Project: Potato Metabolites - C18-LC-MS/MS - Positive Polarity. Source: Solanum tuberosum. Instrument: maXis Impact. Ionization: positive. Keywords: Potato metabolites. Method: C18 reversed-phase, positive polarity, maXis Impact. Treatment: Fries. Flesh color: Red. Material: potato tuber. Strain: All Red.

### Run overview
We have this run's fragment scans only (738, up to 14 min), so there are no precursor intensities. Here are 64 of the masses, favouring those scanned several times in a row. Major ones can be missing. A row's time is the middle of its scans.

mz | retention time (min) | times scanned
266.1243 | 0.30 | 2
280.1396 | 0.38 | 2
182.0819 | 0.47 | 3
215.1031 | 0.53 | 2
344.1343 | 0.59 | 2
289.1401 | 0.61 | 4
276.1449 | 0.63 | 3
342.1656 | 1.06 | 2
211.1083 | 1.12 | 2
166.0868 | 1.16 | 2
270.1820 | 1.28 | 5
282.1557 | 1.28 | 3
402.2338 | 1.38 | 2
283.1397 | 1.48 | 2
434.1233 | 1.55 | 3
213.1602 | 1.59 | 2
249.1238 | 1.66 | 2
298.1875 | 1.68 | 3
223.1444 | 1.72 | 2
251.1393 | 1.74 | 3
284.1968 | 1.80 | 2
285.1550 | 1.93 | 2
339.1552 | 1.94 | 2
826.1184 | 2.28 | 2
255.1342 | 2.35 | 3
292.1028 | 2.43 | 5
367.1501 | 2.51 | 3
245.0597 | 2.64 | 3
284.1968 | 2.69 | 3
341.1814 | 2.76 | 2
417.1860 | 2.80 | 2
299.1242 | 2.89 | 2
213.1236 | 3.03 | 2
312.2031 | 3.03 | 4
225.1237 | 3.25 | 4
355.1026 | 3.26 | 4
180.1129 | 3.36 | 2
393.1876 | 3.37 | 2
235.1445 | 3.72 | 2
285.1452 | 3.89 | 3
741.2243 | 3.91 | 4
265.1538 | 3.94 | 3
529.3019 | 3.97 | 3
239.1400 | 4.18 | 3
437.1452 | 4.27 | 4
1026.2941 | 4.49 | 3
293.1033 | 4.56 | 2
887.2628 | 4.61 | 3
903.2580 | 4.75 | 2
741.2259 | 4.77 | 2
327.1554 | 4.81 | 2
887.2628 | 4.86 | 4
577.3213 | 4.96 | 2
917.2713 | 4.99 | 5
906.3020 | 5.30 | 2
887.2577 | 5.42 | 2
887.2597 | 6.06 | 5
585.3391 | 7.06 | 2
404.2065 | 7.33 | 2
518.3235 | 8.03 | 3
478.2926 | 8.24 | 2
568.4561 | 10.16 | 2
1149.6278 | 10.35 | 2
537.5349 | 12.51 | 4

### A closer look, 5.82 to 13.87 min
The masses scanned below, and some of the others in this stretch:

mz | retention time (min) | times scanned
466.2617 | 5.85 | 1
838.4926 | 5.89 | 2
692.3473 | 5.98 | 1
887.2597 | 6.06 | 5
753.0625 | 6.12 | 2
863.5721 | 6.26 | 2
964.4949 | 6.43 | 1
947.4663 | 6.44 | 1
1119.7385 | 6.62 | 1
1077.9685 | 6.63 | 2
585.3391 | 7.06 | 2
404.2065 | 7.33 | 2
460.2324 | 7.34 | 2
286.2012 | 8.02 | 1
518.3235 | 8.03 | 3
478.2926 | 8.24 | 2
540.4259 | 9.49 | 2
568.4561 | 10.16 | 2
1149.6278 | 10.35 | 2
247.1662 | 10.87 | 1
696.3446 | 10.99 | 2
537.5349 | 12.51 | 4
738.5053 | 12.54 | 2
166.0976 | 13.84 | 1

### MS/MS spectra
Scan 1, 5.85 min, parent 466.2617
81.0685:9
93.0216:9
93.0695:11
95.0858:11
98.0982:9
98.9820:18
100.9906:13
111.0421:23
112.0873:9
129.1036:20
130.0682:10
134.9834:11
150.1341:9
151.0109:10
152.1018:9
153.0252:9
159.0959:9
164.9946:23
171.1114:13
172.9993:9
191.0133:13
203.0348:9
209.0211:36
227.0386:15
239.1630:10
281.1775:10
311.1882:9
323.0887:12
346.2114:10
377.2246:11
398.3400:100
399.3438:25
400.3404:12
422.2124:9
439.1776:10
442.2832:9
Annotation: Fragments with one fitting formula: 95.0858 C7H11+, 93.0695 C7H9+.

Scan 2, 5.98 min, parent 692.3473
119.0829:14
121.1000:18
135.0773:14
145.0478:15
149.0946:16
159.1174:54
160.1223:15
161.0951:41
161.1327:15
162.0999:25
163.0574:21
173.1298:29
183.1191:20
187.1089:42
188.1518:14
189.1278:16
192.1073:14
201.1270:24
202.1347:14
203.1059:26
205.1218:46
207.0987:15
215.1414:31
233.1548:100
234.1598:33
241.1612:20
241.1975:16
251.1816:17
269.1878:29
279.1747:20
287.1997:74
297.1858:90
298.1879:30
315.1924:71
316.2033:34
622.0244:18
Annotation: Composition C32H54NO15+; not identified further. Class: Prenol lipids.
Fragment ions: 121.1000: C9H13+; 159.1174: C12H15+; 161.0951: C11H13O+; 161.1327: C12H17+; 189.1278: C13H17O+; 201.1270: C14H17O+; 202.1347: C14H18O+•; 203.1059: C13H15O2+; 205.1218: C13H17O2+; 215.1414: C15H19O+; 233.1548: C15H21O2+; 269.1878: C19H25O+; 279.1747: C20H23O+; 287.1997: C19H27O2+; 297.1858: C20H25O2+

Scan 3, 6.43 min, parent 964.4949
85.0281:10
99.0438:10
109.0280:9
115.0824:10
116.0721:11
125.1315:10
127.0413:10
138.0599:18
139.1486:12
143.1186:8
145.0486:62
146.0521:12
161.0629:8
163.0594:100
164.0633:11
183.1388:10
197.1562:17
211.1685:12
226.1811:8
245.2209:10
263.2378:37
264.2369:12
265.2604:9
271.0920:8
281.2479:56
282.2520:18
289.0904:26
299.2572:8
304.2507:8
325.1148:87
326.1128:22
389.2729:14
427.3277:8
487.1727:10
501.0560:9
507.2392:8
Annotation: Composition C42H78NO23+; not identified further. This ion alone may not settle the call.
Fragment ions: 85.0281: C4H5O2+; 99.0438: C5H7O2+; 109.0280: C6H5O2+; 125.1315: C9H17+; 139.1486: C10H19+; 145.0486: C6H9O4+; 163.0594: C6H11O5+; 183.1388: C11H19O2+; 211.1685: C13H23O2+; 226.1811: C13H24NO2+; 263.2378: C18H31O+; 281.2479: C18H33O2+; 289.0904: C12H17O8+; 299.2572: C18H35O3+; 326.1128: C19H18O5+•; 389.2729: C27H35NO+•; 507.2392: C30H35O7+

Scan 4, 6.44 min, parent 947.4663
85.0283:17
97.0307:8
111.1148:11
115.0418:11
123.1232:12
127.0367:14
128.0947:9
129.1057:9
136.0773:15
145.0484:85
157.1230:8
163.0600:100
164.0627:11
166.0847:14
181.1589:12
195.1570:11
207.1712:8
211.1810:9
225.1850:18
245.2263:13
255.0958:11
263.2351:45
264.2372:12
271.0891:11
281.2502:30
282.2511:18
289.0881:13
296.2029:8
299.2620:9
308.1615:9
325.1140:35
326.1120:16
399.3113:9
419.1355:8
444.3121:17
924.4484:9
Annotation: Ion C42H75O23+, likely [M+H]+ of C42H74O23; structure open.
Ranked candidates for C42H74O23 [M+H]+: 18% CC(CCCCCCC=CCCCCCCCC(=O)OC1OC(CO)C(O)C(O)C1OC1OC(CO)C(O)C(O)C1O)OC1OC(CO)C(O)C(O)C1OC1OC(CO)C(O)C(O)C1O; 82% none of these
Fragment ions: 85.0283: C4H5O2+; 145.0484: C6H9O4+; 157.1230: C9H17O2+; 163.0600: C6H11O5+; 181.1589: C12H21O+; 225.1850: C14H25O2+; 245.2263: C18H29+; 263.2351: C18H31O+; 325.1140: C12H21O10+; 399.3113: C23H43O5+; 419.1355: C21H23O9+

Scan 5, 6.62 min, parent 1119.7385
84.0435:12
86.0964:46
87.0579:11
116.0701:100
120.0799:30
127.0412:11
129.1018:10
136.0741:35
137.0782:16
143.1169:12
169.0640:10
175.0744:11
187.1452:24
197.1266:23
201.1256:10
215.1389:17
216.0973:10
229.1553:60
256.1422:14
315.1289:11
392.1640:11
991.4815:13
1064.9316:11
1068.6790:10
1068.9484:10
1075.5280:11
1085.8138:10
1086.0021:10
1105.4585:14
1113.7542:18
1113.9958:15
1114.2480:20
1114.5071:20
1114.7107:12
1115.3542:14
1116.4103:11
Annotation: Fragments with one fitting formula: 116.0701 C5H10NO2+, 86.0964 C5H12N+. Commonly read as 86.0964 (leucine or isoleucine immonium), though other structures fit.

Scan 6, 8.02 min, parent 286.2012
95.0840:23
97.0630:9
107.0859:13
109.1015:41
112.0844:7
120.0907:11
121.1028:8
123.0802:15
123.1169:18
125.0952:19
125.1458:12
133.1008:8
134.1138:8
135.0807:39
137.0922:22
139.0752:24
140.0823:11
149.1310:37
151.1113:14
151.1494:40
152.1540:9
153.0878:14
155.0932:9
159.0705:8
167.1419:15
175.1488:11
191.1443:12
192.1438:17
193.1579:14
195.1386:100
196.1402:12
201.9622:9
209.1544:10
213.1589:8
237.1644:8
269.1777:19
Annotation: Ion C15H28NO4+, likely [M+NH4]+ of C15H24O4; structure open.
Fragment ions: 107.0859: C8H11+; 109.1015: C8H13+; 123.0802: C8H11O+; 123.1169: C9H15+; 125.0952: C8H13O+; 133.1008: C10H13+; 135.0807: C9H11O+; 139.0752: C8H11O2+; 151.1113: C10H15O+; 167.1419: C11H19O+; 175.1488: C13H19+; 191.1443: C13H19O+; 193.1579: C13H21O+; 195.1386: C12H19O2+; 209.1544: C13H21O2+

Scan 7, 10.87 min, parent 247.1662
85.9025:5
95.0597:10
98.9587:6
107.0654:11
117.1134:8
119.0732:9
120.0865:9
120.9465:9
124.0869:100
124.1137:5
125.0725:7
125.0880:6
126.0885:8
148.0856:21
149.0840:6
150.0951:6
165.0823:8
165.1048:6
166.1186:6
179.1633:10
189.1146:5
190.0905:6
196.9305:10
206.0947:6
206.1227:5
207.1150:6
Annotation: Ion formula probably C12H19N6+. A better scan would help confirm this.
Fragment ions: 95.0597: C5H7N2+; 117.1134: C4H13N4+; 124.0869: C6H10N3+; 148.0856: C8H10N3+; 189.1146: C10H13N4+

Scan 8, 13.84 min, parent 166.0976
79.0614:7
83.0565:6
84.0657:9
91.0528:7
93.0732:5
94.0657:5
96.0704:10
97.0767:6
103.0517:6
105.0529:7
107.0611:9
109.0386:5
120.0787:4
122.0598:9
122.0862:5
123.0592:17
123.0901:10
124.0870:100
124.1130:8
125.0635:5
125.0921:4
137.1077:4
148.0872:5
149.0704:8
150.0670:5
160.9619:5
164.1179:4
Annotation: Ion C8H12N3O+, likely [M+H]+ of C8H11N3O; structure open.
Ranked candidates for C8H11N3O [M+H]+: 5% CC(=O)Nc1ccc(C)c(N)n1 (in silico); 4% CC(=O)Nc1nc(N)ccc1C (in silico); 3% CC(=O)Nc1cc(C)cc(N)n1 (in silico); 88% none of these
Fragment ions: 94.0657: C6H8N+; 97.0767: C5H9N2+; 107.0611: C6H7N2+; 109.0386: C5H5N2O+; 122.0598: C7H8NO+; 124.0870: C6H10N3+; 148.0872: C8H10N3+; 149.0704: C8H9N2O+; 150.0670: C7H8N3O+

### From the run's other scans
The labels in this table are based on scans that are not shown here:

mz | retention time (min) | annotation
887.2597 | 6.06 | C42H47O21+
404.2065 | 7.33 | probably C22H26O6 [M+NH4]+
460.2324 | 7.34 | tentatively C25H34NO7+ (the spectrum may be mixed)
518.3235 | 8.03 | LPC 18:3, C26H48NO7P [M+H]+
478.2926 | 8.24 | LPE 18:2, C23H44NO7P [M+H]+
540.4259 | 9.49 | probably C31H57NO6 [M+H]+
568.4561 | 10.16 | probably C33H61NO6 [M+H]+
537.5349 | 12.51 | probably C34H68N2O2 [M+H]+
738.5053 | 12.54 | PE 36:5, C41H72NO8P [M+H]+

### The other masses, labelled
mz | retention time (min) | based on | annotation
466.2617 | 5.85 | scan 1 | no label
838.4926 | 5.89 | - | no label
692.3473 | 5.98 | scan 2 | C32H54NO15+
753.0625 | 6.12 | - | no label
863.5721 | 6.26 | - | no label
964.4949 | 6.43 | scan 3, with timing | probably [M+NH4]+ of the molecule that gives 947.4663 (C42H74O23)
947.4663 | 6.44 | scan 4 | probably C42H74O23 [M+H]+
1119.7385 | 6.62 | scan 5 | no label
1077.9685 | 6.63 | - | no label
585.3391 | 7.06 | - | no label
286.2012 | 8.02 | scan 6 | probably C15H24O4 [M+NH4]+
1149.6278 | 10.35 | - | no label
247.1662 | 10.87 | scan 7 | tentatively C12H19N6+
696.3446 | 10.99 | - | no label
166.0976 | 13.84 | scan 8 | probably C8H11N3O [M+H]+

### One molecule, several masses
- At 6.44 min, 2 masses probably come from one molecule, C42H74O23: 947.4663 [M+H]+ and 964.4949 [M+NH4]+.